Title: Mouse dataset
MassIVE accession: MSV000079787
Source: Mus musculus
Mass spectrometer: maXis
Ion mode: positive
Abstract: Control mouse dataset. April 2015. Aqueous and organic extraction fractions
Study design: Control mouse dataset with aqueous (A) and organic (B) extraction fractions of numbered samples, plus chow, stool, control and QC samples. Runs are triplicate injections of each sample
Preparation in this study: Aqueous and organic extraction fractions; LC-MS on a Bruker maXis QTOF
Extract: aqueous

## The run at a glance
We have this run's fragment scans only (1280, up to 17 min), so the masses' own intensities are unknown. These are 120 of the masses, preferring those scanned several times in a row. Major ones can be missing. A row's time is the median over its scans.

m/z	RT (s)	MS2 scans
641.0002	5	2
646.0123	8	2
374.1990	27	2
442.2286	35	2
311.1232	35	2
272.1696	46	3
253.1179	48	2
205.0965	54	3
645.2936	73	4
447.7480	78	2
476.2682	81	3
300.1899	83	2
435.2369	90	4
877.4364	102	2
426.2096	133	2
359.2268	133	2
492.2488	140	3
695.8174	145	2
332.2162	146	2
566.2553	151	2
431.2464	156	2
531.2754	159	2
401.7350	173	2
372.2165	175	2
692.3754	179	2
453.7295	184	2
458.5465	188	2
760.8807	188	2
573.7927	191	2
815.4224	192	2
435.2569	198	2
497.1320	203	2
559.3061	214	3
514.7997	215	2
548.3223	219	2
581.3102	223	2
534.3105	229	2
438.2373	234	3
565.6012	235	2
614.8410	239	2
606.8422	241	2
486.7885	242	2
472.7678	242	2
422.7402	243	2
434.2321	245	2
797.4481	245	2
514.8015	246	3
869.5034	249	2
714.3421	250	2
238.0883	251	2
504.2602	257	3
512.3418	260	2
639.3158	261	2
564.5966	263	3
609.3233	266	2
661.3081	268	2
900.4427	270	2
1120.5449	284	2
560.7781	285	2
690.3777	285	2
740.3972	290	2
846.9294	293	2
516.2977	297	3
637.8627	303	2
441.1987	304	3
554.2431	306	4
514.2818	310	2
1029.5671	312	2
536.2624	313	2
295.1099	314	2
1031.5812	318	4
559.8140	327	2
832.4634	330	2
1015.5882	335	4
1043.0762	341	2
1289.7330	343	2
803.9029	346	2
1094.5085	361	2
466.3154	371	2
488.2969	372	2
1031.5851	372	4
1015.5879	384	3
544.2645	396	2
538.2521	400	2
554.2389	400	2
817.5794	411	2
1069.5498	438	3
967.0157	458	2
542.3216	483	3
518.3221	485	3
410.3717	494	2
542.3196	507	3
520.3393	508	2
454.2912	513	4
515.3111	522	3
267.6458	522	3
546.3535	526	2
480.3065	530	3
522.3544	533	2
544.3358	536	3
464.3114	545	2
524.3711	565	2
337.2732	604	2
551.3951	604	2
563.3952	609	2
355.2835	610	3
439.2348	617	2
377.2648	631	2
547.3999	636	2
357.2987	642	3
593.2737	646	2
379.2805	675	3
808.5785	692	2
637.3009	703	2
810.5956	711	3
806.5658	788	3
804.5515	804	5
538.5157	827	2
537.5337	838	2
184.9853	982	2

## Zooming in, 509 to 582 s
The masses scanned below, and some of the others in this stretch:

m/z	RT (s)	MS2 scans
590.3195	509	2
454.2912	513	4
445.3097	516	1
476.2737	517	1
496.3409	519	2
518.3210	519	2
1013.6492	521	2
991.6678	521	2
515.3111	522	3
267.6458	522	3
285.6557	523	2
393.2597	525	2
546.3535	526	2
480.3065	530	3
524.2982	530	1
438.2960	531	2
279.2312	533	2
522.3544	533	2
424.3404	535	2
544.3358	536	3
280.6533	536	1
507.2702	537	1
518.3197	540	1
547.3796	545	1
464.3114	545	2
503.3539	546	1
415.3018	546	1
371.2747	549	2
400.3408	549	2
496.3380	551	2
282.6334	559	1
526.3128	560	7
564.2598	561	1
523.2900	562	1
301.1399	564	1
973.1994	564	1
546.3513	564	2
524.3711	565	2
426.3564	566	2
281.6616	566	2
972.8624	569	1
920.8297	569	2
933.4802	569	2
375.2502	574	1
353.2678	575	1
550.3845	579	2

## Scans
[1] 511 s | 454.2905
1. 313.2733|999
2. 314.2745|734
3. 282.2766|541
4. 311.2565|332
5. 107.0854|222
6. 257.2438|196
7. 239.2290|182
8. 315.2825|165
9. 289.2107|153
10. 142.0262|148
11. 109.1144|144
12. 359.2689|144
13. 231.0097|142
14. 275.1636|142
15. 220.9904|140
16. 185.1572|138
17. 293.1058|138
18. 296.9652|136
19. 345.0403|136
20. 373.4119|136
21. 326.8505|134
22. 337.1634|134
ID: Composition C21H45NO7P+; not identified further. A better scan would help confirm this.

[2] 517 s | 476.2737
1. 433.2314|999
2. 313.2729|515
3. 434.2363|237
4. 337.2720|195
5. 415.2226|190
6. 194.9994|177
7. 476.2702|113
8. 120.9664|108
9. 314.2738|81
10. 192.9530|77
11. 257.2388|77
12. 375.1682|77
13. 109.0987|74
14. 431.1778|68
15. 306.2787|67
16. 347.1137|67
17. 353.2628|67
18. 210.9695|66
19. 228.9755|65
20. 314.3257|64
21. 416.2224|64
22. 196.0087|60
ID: A weak lead: LPE 16:0, C21H44NO7P, [M+Na]+. Estimated probability 0.63.
Fragment ions: 476.2702 C21H44NNaO7P+ precursor | 433.2314 C19H39NaO7P+ | 313.2729 C19H37O3+ | 306.2787 C20H36NO+

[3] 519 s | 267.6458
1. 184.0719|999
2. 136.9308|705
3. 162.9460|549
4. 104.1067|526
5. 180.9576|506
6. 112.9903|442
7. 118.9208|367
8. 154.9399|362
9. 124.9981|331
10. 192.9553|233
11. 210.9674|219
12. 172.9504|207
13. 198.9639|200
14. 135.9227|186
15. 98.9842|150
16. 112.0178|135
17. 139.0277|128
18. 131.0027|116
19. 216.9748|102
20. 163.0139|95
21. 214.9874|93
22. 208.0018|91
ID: Likely inorganic or metal-containing ion. A better scan would help confirm this. Estimated probability 0.78.

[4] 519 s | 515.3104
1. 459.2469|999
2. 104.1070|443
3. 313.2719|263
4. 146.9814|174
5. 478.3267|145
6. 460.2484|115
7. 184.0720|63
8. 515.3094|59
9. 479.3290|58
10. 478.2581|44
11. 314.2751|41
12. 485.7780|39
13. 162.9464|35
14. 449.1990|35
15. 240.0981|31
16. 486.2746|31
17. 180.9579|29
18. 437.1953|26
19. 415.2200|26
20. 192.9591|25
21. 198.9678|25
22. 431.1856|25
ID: Formula candidates: C29H43N2O6+, score 0.26. Mass differences fit C4H8 to 459.2469. Fragments with one fitting formula: 104.1070 C5H14NO+. Commonly read as 104.1070 (choline), though other structures fit.

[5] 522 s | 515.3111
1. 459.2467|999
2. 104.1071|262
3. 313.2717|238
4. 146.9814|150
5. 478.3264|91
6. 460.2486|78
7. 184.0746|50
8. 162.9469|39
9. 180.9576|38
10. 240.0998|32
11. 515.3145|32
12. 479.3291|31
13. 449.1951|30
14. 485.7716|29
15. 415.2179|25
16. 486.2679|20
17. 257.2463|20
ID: Mass differences fit C4H8 to 459.2467. Fragments with one fitting formula: 104.1071 C5H14NO+. Commonly read as 104.1071 (choline), though other structures fit.

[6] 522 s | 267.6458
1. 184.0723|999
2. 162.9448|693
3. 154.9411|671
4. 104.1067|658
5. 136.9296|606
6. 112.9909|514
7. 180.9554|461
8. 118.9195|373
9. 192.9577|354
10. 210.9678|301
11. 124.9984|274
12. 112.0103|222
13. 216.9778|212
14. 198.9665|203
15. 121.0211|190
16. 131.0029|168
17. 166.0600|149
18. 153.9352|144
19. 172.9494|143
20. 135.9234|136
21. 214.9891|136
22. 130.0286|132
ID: Likely inorganic or metal-containing ion. A better scan would help confirm this. Estimated probability 0.78.

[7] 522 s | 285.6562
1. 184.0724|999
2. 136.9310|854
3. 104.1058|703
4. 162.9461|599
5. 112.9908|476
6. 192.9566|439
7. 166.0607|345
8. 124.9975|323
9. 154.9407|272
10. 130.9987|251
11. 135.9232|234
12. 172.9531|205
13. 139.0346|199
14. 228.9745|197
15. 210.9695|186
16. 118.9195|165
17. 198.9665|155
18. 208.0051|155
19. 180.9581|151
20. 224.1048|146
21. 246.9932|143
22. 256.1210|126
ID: Unassigned.

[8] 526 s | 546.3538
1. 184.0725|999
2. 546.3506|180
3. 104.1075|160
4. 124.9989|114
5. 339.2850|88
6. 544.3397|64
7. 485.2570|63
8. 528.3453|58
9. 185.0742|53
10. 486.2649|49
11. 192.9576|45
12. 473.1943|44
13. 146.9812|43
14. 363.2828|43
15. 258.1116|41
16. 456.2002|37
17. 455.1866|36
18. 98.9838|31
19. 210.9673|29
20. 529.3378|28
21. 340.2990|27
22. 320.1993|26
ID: Likely formula C28H52NO7P ([M+H]+, ion C28H53NO7P+). Estimated probability 0.80. Class: Glycerophospholipids. A better scan would help confirm this.
Fragment ions: 546.3506 C28H53NO7P+ precursor | 258.1116 C15H16NO3+ | 184.0725 C5H15NO4P+ | 124.9989 C2H6O4P+ | 104.1075 C5H14NO+

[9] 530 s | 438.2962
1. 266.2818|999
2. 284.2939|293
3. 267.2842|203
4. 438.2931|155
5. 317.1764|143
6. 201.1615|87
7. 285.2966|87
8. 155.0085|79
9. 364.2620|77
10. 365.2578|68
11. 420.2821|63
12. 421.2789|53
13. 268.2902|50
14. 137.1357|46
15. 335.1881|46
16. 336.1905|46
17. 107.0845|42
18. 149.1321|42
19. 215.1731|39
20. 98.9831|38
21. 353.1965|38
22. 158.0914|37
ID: Composition C21H45NO6P+; not identified further. A better scan would help confirm this.

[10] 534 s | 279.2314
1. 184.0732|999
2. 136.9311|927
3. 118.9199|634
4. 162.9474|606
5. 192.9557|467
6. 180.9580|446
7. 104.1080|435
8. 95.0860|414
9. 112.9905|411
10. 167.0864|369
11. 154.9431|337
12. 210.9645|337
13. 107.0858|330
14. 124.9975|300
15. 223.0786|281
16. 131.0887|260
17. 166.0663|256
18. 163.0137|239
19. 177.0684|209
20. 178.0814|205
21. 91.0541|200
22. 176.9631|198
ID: Fragments with one fitting formula: 91.0541 C7H7+. Commonly read as 91.0541 (benzyl or tropylium), though other structures fit.

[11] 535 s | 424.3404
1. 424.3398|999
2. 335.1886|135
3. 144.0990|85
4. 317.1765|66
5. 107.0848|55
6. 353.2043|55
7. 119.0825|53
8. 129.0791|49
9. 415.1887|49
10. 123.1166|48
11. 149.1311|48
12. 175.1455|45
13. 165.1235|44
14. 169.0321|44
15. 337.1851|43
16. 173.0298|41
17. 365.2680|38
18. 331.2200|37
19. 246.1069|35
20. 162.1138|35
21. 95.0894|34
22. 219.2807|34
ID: Tentative composition C25H46NO4+. A better scan would help confirm this.

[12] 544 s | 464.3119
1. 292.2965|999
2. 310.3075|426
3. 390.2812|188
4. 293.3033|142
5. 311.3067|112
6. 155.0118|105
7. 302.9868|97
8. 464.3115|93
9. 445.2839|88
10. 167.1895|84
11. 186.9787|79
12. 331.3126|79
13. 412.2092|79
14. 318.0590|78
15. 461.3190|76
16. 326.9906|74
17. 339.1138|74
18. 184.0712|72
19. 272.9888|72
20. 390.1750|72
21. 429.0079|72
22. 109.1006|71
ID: Composition C23H47NO6P+; not identified further.

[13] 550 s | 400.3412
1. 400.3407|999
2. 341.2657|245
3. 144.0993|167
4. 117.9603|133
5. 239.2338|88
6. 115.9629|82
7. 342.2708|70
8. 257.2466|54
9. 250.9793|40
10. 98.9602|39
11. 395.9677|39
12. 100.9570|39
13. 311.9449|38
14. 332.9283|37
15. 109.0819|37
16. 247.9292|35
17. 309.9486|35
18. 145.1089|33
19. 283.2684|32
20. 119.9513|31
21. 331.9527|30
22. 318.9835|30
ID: Composition C23H46NO4+; not identified further.

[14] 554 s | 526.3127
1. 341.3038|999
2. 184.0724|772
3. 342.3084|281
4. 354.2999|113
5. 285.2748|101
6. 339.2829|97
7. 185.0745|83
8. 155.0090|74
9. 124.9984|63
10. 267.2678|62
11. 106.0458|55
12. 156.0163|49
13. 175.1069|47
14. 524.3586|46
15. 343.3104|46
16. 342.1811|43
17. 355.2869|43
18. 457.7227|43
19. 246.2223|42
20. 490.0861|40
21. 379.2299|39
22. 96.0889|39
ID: Likely the lipid LPS 18:0 (C24H48NO9P, [M+H]+). A better scan would help confirm this. Estimated probability 0.78.
Fragment ions: 354.2999 C21H40NO3+ | 341.3038 C21H41O3+ | 267.2678 C18H35O+ | 184.0724 C5H15NO4P+ | 155.0090 C3H8O5P+ | 124.9984 C2H6O4P+

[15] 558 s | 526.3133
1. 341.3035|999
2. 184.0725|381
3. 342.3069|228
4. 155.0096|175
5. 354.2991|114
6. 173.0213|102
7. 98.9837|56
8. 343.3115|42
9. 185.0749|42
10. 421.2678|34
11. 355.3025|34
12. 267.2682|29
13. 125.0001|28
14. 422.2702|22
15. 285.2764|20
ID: A weak lead: LPS 18:0, C24H48NO9P, [M+H]+. Estimated probability 0.57.
Fragment ions: 354.2991 C21H40NO3+ | 341.3035 C21H41O3+ | 184.0725 C5H15NO4P+ | 155.0096 C3H8O5P+ | 98.9837 H4O4P+

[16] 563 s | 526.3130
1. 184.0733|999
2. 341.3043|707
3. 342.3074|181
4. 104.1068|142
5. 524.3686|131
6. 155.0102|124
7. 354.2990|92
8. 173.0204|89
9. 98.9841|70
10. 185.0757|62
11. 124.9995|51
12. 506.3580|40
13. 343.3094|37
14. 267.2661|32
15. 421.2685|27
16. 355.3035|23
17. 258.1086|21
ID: A weak lead: LPS 18:0, C24H48NO9P, [M+H]+. Estimated probability 0.58.
Fragment ions: 354.2990 C21H40NO3+ | 341.3043 C21H41O3+ | 184.0733 C5H15NO4P+ | 173.0204 C3H10O6P+ | 155.0102 C3H8O5P+ | 124.9995 C2H6O4P+ | 104.1068 C5H14NO+ | 98.9841 H4O4P+

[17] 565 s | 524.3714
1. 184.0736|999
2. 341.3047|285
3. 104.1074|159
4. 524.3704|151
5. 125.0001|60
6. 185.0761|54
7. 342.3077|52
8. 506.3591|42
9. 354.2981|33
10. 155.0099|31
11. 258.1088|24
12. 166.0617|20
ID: Fragments are those of a lysophosphatidylcholine. Mass fits LPC 18:0, C26H54NO7P, as [M+H]+.
Fragment ions: 524.3704 C26H55NO7P+ precursor | 506.3591 C26H53NO6P+ | 341.3047 C21H41O3+ | 125.0001 C2H6O4P+ | 104.1074 C5H14NO+

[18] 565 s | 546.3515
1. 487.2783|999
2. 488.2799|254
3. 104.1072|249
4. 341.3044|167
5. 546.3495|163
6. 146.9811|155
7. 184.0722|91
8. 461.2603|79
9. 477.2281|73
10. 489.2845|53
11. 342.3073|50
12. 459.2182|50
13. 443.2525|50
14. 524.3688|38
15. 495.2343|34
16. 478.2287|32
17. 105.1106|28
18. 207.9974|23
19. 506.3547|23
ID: Elutes with scan 17, and the two masses fit one molecule, C26H54NO7P, as [M+H]+ there and [M+Na]+ here. A weak lead: LPC 18:0, C26H54NO7P, [M+Na]+. Estimated probability 0.53.
Fragment ions: 546.3495 C26H54NNaO7P+ precursor | 487.2783 C23H45NaO7P+ | 461.2603 C21H43NaO7P+ | 443.2525 C21H41NaO6P+ | 341.3044 C21H41O3+ | 146.9811 C2H5NaO4P+ | 104.1072 C5H14NO+

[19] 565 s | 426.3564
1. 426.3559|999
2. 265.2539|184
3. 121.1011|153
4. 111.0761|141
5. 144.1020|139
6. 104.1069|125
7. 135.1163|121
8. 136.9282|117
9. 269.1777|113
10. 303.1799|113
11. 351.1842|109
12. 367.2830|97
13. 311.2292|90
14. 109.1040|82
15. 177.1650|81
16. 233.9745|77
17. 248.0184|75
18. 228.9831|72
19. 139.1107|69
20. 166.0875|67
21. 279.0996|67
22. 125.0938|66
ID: Tentative composition C25H48NO4+.

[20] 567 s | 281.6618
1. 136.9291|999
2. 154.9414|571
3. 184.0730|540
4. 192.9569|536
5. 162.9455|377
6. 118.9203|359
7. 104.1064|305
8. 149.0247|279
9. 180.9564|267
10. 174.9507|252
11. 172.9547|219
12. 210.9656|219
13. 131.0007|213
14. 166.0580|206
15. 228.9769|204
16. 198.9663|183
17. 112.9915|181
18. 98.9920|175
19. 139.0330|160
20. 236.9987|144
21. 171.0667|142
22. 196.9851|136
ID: Likely inorganic or metal-containing ion. Estimated probability 0.80.

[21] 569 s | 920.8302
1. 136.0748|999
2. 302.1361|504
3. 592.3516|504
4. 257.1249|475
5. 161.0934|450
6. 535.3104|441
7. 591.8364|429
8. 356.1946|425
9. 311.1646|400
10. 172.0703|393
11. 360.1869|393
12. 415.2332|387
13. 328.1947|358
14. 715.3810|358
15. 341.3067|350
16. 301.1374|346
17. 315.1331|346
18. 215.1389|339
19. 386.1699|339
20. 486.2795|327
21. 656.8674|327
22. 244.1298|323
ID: Fragments with one fitting formula: 172.0703 C6H10N3O3+, 136.0748 C8H10NO+. Commonly read as 136.0748 (tyrosine immonium), though other structures fit.

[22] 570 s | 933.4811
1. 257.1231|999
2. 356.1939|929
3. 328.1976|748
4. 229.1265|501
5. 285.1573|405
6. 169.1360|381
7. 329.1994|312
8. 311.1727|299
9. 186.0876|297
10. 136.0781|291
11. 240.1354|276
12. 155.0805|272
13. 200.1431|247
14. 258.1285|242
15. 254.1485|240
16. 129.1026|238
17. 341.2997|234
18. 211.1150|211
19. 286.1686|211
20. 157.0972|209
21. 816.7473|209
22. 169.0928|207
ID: Fragments with one fitting formula: 155.0805 C7H11N2O2+.

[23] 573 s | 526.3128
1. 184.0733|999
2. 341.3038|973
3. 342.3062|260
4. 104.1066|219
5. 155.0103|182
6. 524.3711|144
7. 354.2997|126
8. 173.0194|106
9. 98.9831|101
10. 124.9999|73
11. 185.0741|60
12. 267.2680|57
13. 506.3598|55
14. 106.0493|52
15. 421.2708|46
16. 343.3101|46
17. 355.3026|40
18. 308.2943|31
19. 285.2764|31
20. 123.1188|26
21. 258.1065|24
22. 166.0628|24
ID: A weak lead: LPS 18:0, C24H48NO9P, [M+H]+. Estimated probability 0.58.
Fragment ions: 421.2708 C21H42O6P+ | 354.2997 C21H40NO3+ | 341.3038 C21H41O3+ | 267.2680 C18H35O+ | 184.0733 C5H15NO4P+ | 173.0194 C3H10O6P+ | 155.0103 C3H8O5P+ | 124.9999 C2H6O4P+ | 106.0493 C3H8NO3+ | 104.1066 C5H14NO+ | 98.9831 H4O4P+

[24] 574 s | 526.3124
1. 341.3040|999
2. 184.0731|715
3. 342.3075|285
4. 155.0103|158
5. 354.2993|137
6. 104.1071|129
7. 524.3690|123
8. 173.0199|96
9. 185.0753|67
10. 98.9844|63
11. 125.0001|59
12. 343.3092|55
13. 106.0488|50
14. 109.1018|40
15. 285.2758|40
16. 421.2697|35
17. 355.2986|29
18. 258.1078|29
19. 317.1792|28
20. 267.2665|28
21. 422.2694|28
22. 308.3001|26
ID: A weak lead: LPS 18:0, C24H48NO9P, [M+H]+. Estimated probability 0.58.
Fragment ions: 354.2993 C21H40NO3+ | 341.3040 C21H41O3+ | 184.0731 C5H15NO4P+ | 173.0199 C3H10O6P+ | 155.0103 C3H8O5P+ | 125.0001 C2H6O4P+ | 106.0488 C3H8NO3+ | 104.1071 C5H14NO+ | 98.9844 H4O4P+

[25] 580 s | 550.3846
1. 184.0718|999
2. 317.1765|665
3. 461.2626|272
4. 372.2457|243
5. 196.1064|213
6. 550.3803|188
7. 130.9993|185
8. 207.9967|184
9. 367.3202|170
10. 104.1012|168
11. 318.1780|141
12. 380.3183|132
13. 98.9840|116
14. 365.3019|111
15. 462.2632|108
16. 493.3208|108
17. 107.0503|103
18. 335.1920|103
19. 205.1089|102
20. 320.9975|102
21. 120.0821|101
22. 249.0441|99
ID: Likely formula C28H56NO7P ([M+H]+, ion C28H57NO7P+).

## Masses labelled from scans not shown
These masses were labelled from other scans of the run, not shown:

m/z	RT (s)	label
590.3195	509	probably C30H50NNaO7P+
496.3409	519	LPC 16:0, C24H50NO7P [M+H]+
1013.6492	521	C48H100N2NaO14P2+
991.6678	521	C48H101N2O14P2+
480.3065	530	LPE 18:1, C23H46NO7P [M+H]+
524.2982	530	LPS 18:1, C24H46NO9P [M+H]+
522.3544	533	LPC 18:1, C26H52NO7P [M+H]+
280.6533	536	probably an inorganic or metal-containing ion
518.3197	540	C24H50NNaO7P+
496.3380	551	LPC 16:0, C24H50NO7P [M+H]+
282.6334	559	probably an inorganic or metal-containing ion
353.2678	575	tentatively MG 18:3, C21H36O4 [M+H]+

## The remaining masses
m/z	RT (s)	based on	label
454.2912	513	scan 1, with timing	probably [M+H]+ of the molecule that gives 476.2737 (tentatively LPE 16:0)
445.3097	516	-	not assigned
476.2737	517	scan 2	tentatively LPE 16:0, C21H44NO7P [M+Na]+
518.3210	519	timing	probably [M+Na]+ of the molecule that gives 496.3409 (LPC 16:0)
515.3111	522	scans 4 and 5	not assigned
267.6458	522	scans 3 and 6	probably an inorganic or metal-containing ion
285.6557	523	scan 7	not assigned
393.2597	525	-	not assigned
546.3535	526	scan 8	probably C28H52NO7P [M+H]+
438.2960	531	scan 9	probably C21H45NO6P+
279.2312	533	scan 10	not assigned
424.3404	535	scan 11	tentatively C25H46NO4+
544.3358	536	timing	probably [M+Na]+ of the molecule that gives 522.3544 (LPC 18:1)
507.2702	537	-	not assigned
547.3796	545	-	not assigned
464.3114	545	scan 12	probably C23H47NO6P+
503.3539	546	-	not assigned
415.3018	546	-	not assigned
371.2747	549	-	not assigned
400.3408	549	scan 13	probably C23H46NO4+
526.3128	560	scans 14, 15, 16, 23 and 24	likely LPS 18:0, C24H48NO9P [M+H]+
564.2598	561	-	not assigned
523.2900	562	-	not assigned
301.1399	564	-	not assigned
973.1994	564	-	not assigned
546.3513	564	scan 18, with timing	probably [M+Na]+ of the molecule that gives 524.3711 (LPC 18:0)
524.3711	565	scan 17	LPC 18:0, C26H54NO7P [M+H]+
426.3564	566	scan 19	tentatively C25H48NO4+
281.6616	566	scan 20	probably an inorganic or metal-containing ion
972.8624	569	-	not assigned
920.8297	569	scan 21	not assigned
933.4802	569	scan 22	not assigned
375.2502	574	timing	probably [M+Na]+ of the molecule that gives 353.2678 (tentatively MG 18:3)
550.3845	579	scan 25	probably C28H56NO7P [M+H]+

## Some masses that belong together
- At 517 s, 2 masses probably come from one molecule, tentatively LPE 16:0 (C21H44NO7P): 476.2737 [M+Na]+ and 454.2912 [M+H]+.
- At 519 s, 2 masses probably come from one molecule, LPC 16:0 (C24H50NO7P): 496.3409 [M+H]+ and 518.3210 [M+Na]+.
- At 533 s, 2 masses probably come from one molecule, LPC 18:1 (C26H52NO7P): 522.3544 [M+H]+ and 544.3358 [M+Na]+.
- At 565 s, 2 masses probably come from one molecule, LPC 18:0 (C26H54NO7P): 524.3711 [M+H]+ and 546.3513 [M+Na]+.
- At 575 s, 2 masses probably come from one molecule, tentatively MG 18:3 (C21H36O4): 353.2678 [M+H]+ and 375.2502 [M+Na]+.